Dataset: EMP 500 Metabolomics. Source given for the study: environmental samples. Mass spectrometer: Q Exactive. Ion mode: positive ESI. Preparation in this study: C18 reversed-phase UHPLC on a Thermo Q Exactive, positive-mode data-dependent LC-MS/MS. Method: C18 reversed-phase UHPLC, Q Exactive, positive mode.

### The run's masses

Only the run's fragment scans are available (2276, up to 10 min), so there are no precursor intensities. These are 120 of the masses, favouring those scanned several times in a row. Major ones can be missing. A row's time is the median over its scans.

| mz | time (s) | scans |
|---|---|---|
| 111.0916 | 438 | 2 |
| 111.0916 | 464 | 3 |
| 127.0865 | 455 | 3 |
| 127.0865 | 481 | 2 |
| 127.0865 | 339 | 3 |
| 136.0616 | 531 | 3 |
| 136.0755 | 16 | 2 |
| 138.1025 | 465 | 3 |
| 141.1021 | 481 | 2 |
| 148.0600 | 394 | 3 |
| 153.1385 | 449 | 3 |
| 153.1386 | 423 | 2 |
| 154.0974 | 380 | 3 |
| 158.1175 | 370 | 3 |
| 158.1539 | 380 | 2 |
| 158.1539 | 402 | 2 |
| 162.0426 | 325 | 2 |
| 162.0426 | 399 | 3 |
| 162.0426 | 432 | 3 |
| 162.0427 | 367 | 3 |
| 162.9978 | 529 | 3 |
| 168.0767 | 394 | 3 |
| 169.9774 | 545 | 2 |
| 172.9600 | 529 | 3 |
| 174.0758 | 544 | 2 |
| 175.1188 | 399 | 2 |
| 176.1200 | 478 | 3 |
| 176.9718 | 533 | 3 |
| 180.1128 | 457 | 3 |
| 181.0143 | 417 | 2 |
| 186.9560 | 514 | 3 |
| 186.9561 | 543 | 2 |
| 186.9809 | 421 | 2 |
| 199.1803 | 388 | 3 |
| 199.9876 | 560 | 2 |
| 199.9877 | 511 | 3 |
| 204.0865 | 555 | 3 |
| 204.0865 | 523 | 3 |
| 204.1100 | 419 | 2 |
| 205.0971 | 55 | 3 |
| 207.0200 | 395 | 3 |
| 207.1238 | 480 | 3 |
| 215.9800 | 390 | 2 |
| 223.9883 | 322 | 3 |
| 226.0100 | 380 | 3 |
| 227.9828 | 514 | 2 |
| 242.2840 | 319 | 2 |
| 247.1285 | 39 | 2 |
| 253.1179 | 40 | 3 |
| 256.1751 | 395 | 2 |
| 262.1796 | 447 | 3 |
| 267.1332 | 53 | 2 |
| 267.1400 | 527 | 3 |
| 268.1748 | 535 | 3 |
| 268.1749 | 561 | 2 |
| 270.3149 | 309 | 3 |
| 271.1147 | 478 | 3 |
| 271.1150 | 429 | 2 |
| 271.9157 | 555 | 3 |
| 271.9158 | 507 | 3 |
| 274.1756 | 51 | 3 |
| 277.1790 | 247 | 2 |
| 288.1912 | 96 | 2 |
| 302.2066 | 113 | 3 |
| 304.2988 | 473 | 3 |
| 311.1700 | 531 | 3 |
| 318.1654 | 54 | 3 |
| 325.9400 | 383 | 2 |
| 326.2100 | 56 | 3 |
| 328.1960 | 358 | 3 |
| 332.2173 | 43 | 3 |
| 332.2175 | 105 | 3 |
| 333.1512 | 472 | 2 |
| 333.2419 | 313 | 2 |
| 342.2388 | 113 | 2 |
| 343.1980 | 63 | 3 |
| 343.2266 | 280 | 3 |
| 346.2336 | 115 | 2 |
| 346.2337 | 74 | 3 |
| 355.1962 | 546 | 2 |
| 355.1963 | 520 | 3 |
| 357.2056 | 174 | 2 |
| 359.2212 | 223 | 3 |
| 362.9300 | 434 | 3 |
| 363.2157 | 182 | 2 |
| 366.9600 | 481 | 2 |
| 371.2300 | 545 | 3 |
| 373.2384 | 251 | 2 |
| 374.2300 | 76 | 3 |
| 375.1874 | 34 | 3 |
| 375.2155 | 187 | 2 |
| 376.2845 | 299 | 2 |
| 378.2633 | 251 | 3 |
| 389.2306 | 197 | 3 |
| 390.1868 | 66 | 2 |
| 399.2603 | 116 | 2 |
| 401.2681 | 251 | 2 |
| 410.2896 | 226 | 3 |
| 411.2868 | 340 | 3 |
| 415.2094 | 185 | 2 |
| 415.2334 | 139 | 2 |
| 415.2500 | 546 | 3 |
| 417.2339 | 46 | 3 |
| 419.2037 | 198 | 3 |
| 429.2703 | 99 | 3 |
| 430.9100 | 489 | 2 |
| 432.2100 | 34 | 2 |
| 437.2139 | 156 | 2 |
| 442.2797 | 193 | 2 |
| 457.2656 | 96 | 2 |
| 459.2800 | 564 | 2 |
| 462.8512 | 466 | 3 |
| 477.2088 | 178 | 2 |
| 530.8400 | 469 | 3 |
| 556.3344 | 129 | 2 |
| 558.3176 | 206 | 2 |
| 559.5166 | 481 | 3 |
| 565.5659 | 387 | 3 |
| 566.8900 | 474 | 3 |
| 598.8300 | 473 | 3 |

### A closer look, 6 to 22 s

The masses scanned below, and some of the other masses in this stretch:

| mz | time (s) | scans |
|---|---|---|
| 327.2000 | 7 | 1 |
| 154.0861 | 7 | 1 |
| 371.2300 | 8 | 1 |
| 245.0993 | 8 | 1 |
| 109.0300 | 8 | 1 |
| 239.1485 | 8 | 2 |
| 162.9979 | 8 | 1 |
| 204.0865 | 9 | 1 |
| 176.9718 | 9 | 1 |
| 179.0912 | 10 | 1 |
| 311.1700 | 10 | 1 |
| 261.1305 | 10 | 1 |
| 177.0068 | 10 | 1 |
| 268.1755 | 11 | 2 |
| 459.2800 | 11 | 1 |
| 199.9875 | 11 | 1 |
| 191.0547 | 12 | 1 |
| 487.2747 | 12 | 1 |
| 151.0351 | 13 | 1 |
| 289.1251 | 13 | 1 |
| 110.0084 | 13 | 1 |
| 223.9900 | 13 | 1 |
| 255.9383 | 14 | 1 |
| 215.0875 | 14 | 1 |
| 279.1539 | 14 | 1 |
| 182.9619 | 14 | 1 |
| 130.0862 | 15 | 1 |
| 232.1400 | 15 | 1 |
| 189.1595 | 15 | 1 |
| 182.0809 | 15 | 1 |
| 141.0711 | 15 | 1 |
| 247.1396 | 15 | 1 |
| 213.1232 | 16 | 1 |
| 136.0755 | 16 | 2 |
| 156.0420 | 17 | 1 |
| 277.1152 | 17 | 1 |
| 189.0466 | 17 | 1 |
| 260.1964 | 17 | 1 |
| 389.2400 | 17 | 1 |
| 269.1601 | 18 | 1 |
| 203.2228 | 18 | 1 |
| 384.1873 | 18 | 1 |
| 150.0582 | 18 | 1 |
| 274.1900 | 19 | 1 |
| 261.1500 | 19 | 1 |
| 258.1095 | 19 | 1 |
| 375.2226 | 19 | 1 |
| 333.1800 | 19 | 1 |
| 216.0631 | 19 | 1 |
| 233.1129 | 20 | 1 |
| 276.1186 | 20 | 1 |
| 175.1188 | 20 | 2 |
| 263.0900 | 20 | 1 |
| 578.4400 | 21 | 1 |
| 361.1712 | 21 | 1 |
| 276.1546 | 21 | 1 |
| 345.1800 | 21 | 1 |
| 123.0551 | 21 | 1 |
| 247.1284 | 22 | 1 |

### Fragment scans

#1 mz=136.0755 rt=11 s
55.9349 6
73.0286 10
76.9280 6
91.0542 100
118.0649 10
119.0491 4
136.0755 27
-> Composition C8H10NO+; not identified further.
Assigned peaks:
  136.0755 C8H10NO+ (precursor)
  119.0491 C8H7O+ loss of NH3
  118.0649 C8H8N+ loss of H2O
  91.0542 C7H7+ loss of CH3NO

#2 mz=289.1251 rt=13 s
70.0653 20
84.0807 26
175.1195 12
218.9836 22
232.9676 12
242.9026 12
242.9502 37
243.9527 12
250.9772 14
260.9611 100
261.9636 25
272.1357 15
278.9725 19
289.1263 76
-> Small ions: 84.0807 C5H10N+, 70.0653 C4H8N+. Often a marker: 84.0807 (lysine or pipecolate immonium), 70.0653 (proline immonium); isomers are possible.

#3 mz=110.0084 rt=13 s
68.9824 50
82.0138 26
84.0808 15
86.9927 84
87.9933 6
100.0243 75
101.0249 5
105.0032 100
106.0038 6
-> Reads as magnesium adduct ion (MgC3H4NO2+).

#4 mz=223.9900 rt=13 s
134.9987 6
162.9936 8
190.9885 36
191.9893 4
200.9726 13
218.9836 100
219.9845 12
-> Likely metal adduct ion.

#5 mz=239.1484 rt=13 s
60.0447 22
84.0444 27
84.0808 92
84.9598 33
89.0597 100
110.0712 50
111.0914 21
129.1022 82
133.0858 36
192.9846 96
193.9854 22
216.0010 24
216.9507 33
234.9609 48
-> Small ions: 133.0858 C6H13O3+, 129.1022 C6H13N2O+, 111.0914 C6H11N2+, 110.0712 C5H8N3+, 89.0597 C4H9O2+, 84.0808 C5H10N+, 84.0444 C4H6NO+, 60.0447 C2H6NO+. Often a marker: 133.0858 (polyethylene glycol unit), 110.0712 (histidine immonium), 89.0597 (polyethylene glycol unit); isomers are possible.

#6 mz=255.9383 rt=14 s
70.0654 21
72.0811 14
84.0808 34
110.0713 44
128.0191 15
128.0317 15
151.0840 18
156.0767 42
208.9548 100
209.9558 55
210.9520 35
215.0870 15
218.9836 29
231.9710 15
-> Likely inorganic or metal-containing ion. A better scan would help confirm this.

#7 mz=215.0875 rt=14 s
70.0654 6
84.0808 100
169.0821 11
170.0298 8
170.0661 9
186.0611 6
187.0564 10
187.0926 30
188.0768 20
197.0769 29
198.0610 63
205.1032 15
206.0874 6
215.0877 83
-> Losses from the precursor: NH3 to 198.0610, H2O to 197.0769, HCN to 188.0768, CO to 187.0926.

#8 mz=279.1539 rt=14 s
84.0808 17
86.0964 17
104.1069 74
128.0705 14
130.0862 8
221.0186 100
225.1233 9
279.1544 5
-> Ion C11H23N2O6+, likely [M+H]+ of C11H22N2O6; structure open. A better scan would help confirm this.
Assigned peaks:
  279.1544 C11H23N2O6+ (precursor)
  225.1233 C11H17N2O3+ loss of 3 H2O
  130.0862 C6H12NO2+ loss of C5H11NO4
  128.0705 C6H10NO2+ loss of C5H13NO4
  104.1069 C5H14NO+ loss of C6H9NO5
  86.0964 C5H12N+ loss of C6H11NO6
  84.0808 C5H10N+ loss of C6H13NO6
Possible structures for C11H22N2O6 [M+H]+ (probability):
  NC(CCCCNCC(=O)C(O)C(O)CO)C(=O)O 29%
  NC(CCCCNCC1(O)OCC(O)C1O)C(=O)O 17%
  other 54%

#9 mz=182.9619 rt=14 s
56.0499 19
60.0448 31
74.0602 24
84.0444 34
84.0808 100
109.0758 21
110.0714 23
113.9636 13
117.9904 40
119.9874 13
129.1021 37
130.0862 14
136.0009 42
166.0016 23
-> No confident match or formula.

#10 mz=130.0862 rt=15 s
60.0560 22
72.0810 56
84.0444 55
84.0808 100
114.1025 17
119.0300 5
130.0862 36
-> Ion C6H12NO2+, likely [M+H]+ of C6H11NO2; structure open.
Assigned peaks:
  130.0862 C6H12NO2+ (precursor)
  84.0808 C5H10N+ loss of CH2O2
  84.0444 C4H6NO+ loss of C2H6O
  72.0810 C4H10N+ loss of C2H2O2
Possible structures for C6H11NO2 [M+H]+ (probability):
  Pipecolic acid, O=C(O)C1CCCCN1 31%
  other 69%

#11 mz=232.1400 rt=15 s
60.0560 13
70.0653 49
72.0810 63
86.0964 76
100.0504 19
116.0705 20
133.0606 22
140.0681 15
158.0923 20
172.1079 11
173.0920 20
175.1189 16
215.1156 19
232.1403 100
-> Ion C8H18N5O3+, likely [M+H]+ of C8H17N5O3; structure open.
Assigned peaks:
  232.1403 C8H18N5O3+ (precursor)
  175.1189 C6H15N4O2+ loss of C2H3NO
  173.0920 C7H13N2O3+ loss of CH5N3
  172.1079 C7H14N3O2+ loss of CH4N2O
  158.0923 C6H12N3O2+ loss of C2H6N2O
  133.0606 C4H9N2O3+ loss of C4H9N3
  116.0705 C5H10NO2+ loss of C3H8N4O
  100.0504 C3H6N3O+ loss of C5H12N2O2
  86.0964 C5H12N+ loss of C3H6N4O3
  72.0810 C4H10N+ loss of C4H8N4O3
  70.0653 C4H8N+ loss of C4H10N4O3
Possible structures for C8H17N5O3 [M+H]+ (probability):
  Gly-Arg, N=C(N)NCCCC(NC(=O)CN)C(=O)O 33%
  Arginylglycine, N=C(N)NCCCC(N)C(=O)NCC(=O)O 7%
  other 60%

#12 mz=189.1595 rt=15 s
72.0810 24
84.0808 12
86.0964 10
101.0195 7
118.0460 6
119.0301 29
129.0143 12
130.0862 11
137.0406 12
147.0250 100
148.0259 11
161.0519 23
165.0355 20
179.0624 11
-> Tentative composition C9H21N2O2+. Much of the strong signal is not assigned to this ion.

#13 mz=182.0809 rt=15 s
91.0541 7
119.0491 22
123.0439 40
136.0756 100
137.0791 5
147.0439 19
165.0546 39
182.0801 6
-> Putatively Tyrosine (C9H11NO3, [M+H]+): NC(Cc1ccc(O)cc1)C(=O)O.
Assigned peaks:
  182.0801 C9H12NO3+ (precursor)
  165.0546 C9H9O3+ loss of NH3
  147.0439 C9H7O2+ loss of H2O + NH3
  136.0756 C8H10NO+ loss of CH2O2
  123.0439 C7H7O2+ loss of C2H5NO
  119.0491 C8H7O+ loss of CH5NO2
  91.0541 C7H7+ loss of C2H5NO3

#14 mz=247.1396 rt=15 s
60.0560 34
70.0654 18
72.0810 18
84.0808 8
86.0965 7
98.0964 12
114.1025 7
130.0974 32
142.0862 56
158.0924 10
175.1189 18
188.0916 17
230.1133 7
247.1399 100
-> Composition C9H19N4O4+; not identified further.
Assigned peaks:
  247.1399 C9H19N4O4+ (precursor)
  230.1133 C9H16N3O4+ loss of NH3
  188.0916 C8H14NO4+ loss of CH5N3
  175.1189 C6H15N4O2+ loss of C3H4O2
  158.0924 C6H12N3O2+ loss of C3H7NO2
  142.0862 C7H12NO2+ loss of C2H7N3O2
  130.0974 C5H12N3O+ loss of C4H7NO3
  114.1025 C5H12N3+ loss of C4H7NO4
  98.0964 C6H12N+ loss of C3H7N3O4
  86.0965 C5H12N+ loss of C4H7N3O4
  84.0808 C5H10N+ loss of C4H9N3O4
  72.0810 C4H10N+ loss of C5H9N3O4
  70.0654 C4H8N+ loss of C5H11N3O4

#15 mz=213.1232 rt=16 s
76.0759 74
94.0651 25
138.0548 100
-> Ion C10H17N2O3+, likely [M+H]+ of C10H16N2O3; structure open. Likely class: Carboxylic acids and derivatives. A better scan would help confirm this.
Assigned peaks:
  138.0548 C7H8NO2+ loss of C3H9NO
  94.0651 C6H8N+ loss of C4H9NO3
  76.0759 C3H10NO+ loss of C7H7NO2
Possible structures for C10H16N2O3 [M+H]+ (probability):
  Pro-Pro, O=C(O)C1CCCN1C(=O)C1CCCN1 33%
  other 67%

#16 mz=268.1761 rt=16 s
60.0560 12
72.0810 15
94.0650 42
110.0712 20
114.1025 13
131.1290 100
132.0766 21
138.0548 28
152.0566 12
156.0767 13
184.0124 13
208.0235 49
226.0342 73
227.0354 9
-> Tentative composition C12H22N5O2+.
Assigned peaks:
  156.0767 C6H10N3O2+ loss of C6H12N2
  152.0566 C5H6N5O+ loss of C7H16O
  138.0548 C7H8NO2+ loss of C5H14N4
  132.0766 C4H10N3O2+ loss of C8H12N2
  131.1290 C5H15N4+ loss of C7H7NO2
  114.1025 C5H12N3+ loss of C7H10N2O2
  110.0712 C5H8N3+ loss of C7H14N2O2
  94.0650 C6H8N+ loss of C6H14N4O2
  72.0810 C4H10N+ loss of C8H12N4O2

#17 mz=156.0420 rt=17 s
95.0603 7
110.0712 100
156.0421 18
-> Tentative composition C3H11NO4P+. A better scan would help confirm this. Much of the strong signal is not assigned to this ion.

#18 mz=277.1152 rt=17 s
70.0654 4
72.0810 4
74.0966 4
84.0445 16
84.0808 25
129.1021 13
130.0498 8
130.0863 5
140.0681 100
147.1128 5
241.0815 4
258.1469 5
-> Tentative composition C12H18N2NaO4+.
Assigned peaks:
  147.1128 C6H15N2O2+ loss of C6H3NaO2
  140.0681 C5H11NNaO2+ loss of C7H7NO2
  130.0863 C6H12NO2+ loss of C6H6NNaO2
  130.0498 C5H8NO3+ loss of C7H10NNaO
  129.1021 C6H13N2O+ loss of C6H5NaO3
  84.0808 C5H10N+ loss of C7H8NNaO4
  84.0445 C4H6NO+ loss of C8H12NNaO3
  74.0966 C4H12N+
  72.0810 C4H10N+
  70.0654 C4H8N+

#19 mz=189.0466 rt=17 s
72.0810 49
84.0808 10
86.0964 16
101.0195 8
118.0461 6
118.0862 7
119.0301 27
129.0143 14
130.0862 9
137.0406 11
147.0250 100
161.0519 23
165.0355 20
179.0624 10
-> Losses from the precursor: CO to 161.0519.

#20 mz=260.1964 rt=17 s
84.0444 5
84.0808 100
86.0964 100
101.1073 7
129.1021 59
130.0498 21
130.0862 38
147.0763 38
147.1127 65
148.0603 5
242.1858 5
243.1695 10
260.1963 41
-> Composition C12H26N3O3+; not identified further.
Assigned peaks:
  260.1963 C12H26N3O3+ (precursor)
  243.1695 C12H23N2O3+ loss of NH3
  242.1858 C12H24N3O2+ loss of H2O
  147.1127 C6H15N2O2+ loss of C6H11NO
  147.0763 C5H11N2O3+ loss of C7H15N
  130.0862 C6H12NO2+ loss of C6H14N2O
  130.0498 C5H8NO3+ loss of C7H18N2
  129.1021 C6H13N2O+ loss of C6H13NO2
  101.1073 C5H13N2+ loss of C7H13NO3
  86.0964 C5H12N+ loss of C7H14N2O3
  84.0808 C5H10N+ loss of C7H16N2O3
  84.0444 C4H6NO+ loss of C8H20N2O2

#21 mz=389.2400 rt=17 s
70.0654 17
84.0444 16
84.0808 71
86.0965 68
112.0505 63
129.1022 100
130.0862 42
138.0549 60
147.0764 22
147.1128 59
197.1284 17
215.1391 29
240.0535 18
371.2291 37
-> [M+H]+ of C17H32N4O6; a weak lead is glutamylleucyllysine, CC(C)CC(NC(=O)C(N)CCC(=O)O)C(=O)NC(CCCCN)C(=O)O or something close to it. Likely class: Polypeptides.
Assigned peaks:
  371.2291 C17H31N4O5+ loss of H2O
  215.1391 C10H19N2O3+ loss of C7H14N2O3
  197.1284 C10H17N2O2+ loss of C7H16N2O4
  147.1128 C6H15N2O2+
  147.0764 C5H11N2O3+
  138.0549 C7H8NO2+
  130.0862 C6H12NO2+
  129.1022 C6H13N2O+
  112.0505 C4H6N3O+
  86.0965 C5H12N+
  84.0808 C5H10N+
  84.0444 C4H6NO+
  70.0654 C4H8N+
Possible structures for C17H32N4O6 [M+H]+ (probability):
  glutamylleucyllysine, CC(C)CC(NC(=O)C(N)CCC(=O)O)C(=O)NC(CCCCN)C(=O)O 21%
  leucylglutamyllysine, CC(C)CC(N)C(=O)NC(CCC(=O)O)C(=O)NC(CCCCN)C(=O)O 9%
  glutamylisoleucyllysine, CCC(C)C(NC(=O)C(N)CCC(=O)O)C(=O)NC(CCCCN)C(=O)O 6%
  IEK, CCC(C)C(N)C(=O)NC(CCC(=O)O)C(=O)NC(CCCCN)C(=O)O 4%
  other 60%

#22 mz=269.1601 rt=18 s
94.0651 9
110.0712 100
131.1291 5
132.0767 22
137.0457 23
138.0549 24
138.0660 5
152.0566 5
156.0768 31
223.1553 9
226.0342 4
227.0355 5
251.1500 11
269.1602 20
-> Formula C12H20N4O3, ion [M+H]+. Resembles Histidinyl-Isoleucine (CCC(C)C(NC(=O)C(N)Cc1c[nH]cn1)C(=O)O) but not peak for peak; possibly an isomer. The spectrum does not separate it from Histidinyl-Leucine (CC(C)CC(NC(=O)C(N)Cc1c[nH]cn1)C(=O)O).
Assigned peaks:
  269.1602 C12H21N4O3+ (precursor)
  251.1500 C12H19N4O2+ loss of H2O
  223.1553 C11H19N4O+ loss of CH2O2
  156.0768 C6H10N3O2+ loss of C6H11NO
  138.0660 C6H8N3O+ loss of C6H13NO2
  137.0457 C5H5N4O+ loss of C7H16O2
  110.0712 C5H8N3+ loss of C7H13NO3

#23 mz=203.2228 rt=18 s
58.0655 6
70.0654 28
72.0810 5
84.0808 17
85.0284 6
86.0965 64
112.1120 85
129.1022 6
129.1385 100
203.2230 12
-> [M+H]+ of C10H26N4, probably Spermine, NCCCNCCCCNCCCN.
Assigned peaks:
  203.2230 C10H27N4+ (precursor)
  129.1385 C7H17N2+ from *CCCCNCCCN
  86.0965 C5H12N+ loss of C5H15N3
  84.0808 C5H10N+
  72.0810 C4H10N+ loss of C6H17N3
  70.0654 C4H8N+
  58.0655 C3H8N+ loss of C7H19N3
Possible structures for C10H26N4 [M+H]+ (probability):
  Spermine, NCCCNCCCCNCCCN 83%
  other 17%

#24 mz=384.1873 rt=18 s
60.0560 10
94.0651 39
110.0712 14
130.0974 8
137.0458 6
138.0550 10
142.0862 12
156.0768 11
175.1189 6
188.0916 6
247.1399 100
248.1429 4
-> Tentative composition C16H26N5O6+. A better scan would help confirm this.
Assigned peaks:
  247.1399 C9H19N4O4+ loss of C7H7NO2
  188.0916 C8H14NO4+ loss of C8H12N4O2
  175.1189 C6H15N4O2+
  156.0768 C6H10N3O2+
  142.0862 C7H12NO2+
  138.0550 C7H8NO2+
  137.0458 C5H5N4O+
  130.0974 C5H12N3O+
  110.0712 C5H8N3+
  94.0651 C6H8N+

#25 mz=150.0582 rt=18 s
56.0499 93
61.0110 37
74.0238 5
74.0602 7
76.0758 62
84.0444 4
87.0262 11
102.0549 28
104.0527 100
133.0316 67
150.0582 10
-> Neutral formula C5H11NO2S ([M+H]+); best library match Methionine, SMILES S(C)CCC(N)C(=O)O.
Assigned peaks:
  150.0582 C5H12NO2S+ (precursor)
  133.0316 C5H9O2S+ loss of NH3
  104.0527 C4H10NS+ loss of CH2O2
  102.0549 C4H8NO2+ loss of CH4S
  87.0262 C4H7S+ loss of CH5NO2
  84.0444 C4H6NO+
  74.0602 C3H8NO+ loss of C2H4OS
  74.0238 C2H4NO2+ loss of C3H8S
  61.0110 C2H5S+ loss of C3H7NO2
  56.0499 C3H6N+ loss of C2H6O2S

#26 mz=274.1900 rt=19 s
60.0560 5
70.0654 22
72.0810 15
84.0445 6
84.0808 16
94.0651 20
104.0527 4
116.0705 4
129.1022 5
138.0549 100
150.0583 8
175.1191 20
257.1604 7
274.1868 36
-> Small ions: 129.1022 C6H13N2O+, 94.0651 C6H8N+, 84.0808 C5H10N+, 84.0445 C4H6NO+, 72.0810 C4H10N+, 70.0654 C4H8N+. Often a marker: 84.0808 (lysine or pipecolate immonium), 70.0654 (proline immonium); isomers are possible.

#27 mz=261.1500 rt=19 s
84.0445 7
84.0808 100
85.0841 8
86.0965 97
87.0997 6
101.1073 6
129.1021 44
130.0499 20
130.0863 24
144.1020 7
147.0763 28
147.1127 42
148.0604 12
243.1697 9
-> Not annotated.

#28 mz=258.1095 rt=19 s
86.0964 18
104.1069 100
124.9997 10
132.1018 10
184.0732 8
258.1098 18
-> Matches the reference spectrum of Glycero-3-phosphocholine. Formula C8H21NO6P, ion [M]+, structure C[N+](C)(C)CCOP(=O)(O)OCC(O)CO.
Assigned peaks:
  258.1098 C8H21NO6P+ (precursor)
  184.0732 C5H15NO4P+ loss of C3H6O2
  124.9997 C2H6O4P+ loss of C6H15NO2
  104.1069 C5H14NO+ loss of C3H7O5P
  86.0964 C5H12N+ loss of C3H9O6P

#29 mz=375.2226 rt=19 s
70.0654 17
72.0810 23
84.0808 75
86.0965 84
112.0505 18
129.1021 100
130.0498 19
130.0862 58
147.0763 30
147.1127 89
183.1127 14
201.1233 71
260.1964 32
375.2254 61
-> Ion C16H31N4O6+, likely [M+H]+ of C16H30N4O6; structure open. Likely class: Polypeptides.
Assigned peaks:
  375.2254 C16H31N4O6+ (precursor)
  260.1964 C12H26N3O3+ loss of C4H5NO3
  201.1233 C9H17N2O3+ loss of C7H14N2O3
  183.1127 C9H15N2O2+ loss of C7H16N2O4
  147.1127 C6H15N2O2+
  147.0763 C5H11N2O3+
  130.0862 C6H12NO2+
  130.0498 C5H8NO3+
  129.1021 C6H13N2O+
  112.0505 C4H6N3O+
  86.0965 C5H12N+
  84.0808 C5H10N+
  72.0810 C4H10N+
  70.0654 C4H8N+
Possible structures for C16H30N4O6 [M+H]+ (probability):
  aspartylleucyllysine, CC(C)CC(NC(=O)C(N)CC(=O)O)C(=O)NC(CCCCN)C(=O)O 27%
  aspartylisoleucyllysine, CCC(C)C(NC(=O)C(N)CC(=O)O)C(=O)NC(CCCCN)C(=O)O 6%
  leucylaspartyllysine, CC(C)CC(N)C(=O)NC(CC(=O)O)C(=O)NC(CCCCN)C(=O)O 4%
  other 63%

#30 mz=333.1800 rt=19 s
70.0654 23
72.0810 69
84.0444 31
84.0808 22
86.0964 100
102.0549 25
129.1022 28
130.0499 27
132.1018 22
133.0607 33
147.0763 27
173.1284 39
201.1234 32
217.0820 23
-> Candidate ion formulas, none certain: C18H25N2O4+ 0.68. The first would be C18H24N2O4 as [M+H]+. Assuming C18H25N2O4+: fragments: 201.1234 C9H17N2O3+, 173.1284 C8H17N2O2+, 147.0763 C5H11N2O3+, 133.0607 C4H9N2O3+, 132.1018 C6H14NO2+, 130.0499 C5H8NO3+, 129.1022 C6H13N2O+, 102.0549 C4H8NO2+, 86.0964 C5H12N+, 84.0808 C5H10N+, 84.0444 C4H6NO+, 72.0810 C4H10N+, 70.0654 C4H8N+.

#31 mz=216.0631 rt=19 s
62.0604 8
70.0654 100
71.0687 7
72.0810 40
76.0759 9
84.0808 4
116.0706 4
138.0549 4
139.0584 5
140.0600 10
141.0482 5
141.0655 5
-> [M+H]+ of C5H14NO6P, probably glycerol-3-phosphoethanolamine, NCCOP(=O)(O)OCC(O)CO. A better scan would help confirm this.
Assigned peaks:
  116.0706 C5H10NO2+
  84.0808 C5H10N+
  76.0759 C3H10NO+ loss of C2H5O5P
  72.0810 C4H10N+ loss of CH5O6P
  70.0654 C4H8N+
  62.0604 C2H8NO+ loss of C3H7O5P
Possible structures for C5H14NO6P [M+H]+ (probability):
  glycerol-3-phosphoethanolamine, NCCOP(=O)(O)OCC(O)CO 84%
  other 16%

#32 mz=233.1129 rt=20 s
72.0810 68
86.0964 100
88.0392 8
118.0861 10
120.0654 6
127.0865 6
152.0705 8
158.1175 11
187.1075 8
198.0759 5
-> Ion C9H17N2O5+, likely [M+H]+ of C9H16N2O5; structure open.
Assigned peaks:
  198.0759 C9H12NO4+ loss of H2O + NH3
  187.1075 C8H15N2O3+ loss of CH2O2
  158.1175 C8H16NO2+ loss of CHNO3
  152.0705 C8H10NO2+
  127.0865 C6H11N2O+ loss of C3H6O4
  120.0654 C4H10NO3+ loss of C5H7NO2
  118.0861 C5H12NO2+ loss of C4H5NO3
  88.0392 C3H6NO2+ loss of C6H11NO3
  86.0964 C5H12N+ loss of C4H5NO5
  72.0810 C4H10N+ loss of C5H7NO5
Possible structures for C9H16N2O5 [M+H]+ (probability):
  Aspartyl-Valine, CC(C)C(NC(=O)C(N)CC(=O)O)C(=O)O 18%
  other 82%

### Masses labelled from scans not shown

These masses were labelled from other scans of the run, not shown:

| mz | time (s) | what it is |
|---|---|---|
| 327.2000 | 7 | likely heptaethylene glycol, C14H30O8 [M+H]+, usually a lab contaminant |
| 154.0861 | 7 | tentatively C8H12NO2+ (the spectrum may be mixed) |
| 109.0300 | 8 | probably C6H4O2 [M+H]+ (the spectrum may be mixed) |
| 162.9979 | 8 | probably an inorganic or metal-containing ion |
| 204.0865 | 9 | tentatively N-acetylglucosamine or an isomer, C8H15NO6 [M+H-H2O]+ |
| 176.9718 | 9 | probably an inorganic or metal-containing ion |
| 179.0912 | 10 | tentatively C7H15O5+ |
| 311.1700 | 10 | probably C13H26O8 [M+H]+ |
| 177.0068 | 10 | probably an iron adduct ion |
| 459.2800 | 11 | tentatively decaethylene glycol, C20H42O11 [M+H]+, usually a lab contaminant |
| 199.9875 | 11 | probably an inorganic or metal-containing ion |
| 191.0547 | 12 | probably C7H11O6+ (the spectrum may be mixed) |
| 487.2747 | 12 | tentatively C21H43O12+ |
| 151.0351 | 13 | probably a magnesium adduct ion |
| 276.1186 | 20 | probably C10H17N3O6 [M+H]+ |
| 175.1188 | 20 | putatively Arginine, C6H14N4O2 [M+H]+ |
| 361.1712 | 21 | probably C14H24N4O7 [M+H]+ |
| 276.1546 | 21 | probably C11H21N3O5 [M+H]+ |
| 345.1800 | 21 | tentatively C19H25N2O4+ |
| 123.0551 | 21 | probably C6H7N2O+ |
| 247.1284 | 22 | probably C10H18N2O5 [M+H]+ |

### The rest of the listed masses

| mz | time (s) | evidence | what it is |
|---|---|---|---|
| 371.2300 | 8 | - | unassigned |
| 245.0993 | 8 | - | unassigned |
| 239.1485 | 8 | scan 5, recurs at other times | unassigned (perhaps background, or a peak's tail) |
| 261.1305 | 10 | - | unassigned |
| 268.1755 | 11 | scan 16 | tentatively C12H22N5O2+ |
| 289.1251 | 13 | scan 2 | unassigned |
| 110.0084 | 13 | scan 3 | probably a magnesium adduct ion |
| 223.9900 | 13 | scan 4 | probably a metal adduct ion |
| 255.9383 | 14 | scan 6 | probably an inorganic or metal-containing ion |
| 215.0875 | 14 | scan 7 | unassigned |
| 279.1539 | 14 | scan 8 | probably C11H22N2O6 [M+H]+ |
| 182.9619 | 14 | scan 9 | unassigned |
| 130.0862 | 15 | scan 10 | probably C6H11NO2 [M+H]+ |
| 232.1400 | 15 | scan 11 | probably C8H17N5O3 [M+H]+ |
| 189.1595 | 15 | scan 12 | tentatively C9H21N2O2+ (the spectrum may be mixed) |
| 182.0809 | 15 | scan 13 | putatively Tyrosine, C9H11NO3 [M+H]+ |
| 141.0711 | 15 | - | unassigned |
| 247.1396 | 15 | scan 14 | C9H19N4O4+ |
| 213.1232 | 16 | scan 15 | probably C10H16N2O3 [M+H]+ |
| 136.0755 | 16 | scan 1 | C8H10NO+ |
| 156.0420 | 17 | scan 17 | tentatively C3H11NO4P+ (the spectrum may be mixed) |
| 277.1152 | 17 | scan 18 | tentatively C12H18N2NaO4+ |
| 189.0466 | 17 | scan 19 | unassigned |
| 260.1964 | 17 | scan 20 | C12H26N3O3+ |
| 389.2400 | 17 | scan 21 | tentatively glutamylleucyllysine or an isomer, C17H32N4O6 [M+H]+ |
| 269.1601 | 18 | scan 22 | tentatively Histidinyl-Isoleucine or an isomer, C12H20N4O3 [M+H]+ |
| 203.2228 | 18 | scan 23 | likely Spermine, C10H26N4 [M+H]+ |
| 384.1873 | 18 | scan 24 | tentatively C16H26N5O6+ |
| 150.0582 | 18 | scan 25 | putatively Methionine, C5H11NO2S [M+H]+ |
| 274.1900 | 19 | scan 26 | unassigned |
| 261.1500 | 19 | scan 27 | unassigned |
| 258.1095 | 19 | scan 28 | putatively Glycero-3-phosphocholine, C8H21NO6P [M]+ |
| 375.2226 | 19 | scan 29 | probably C16H30N4O6 [M+H]+ |
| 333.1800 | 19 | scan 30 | unassigned |
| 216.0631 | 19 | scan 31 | likely glycerol-3-phosphoethanolamine, C5H14NO6P [M+H]+ |
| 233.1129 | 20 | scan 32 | probably C9H16N2O5 [M+H]+ |
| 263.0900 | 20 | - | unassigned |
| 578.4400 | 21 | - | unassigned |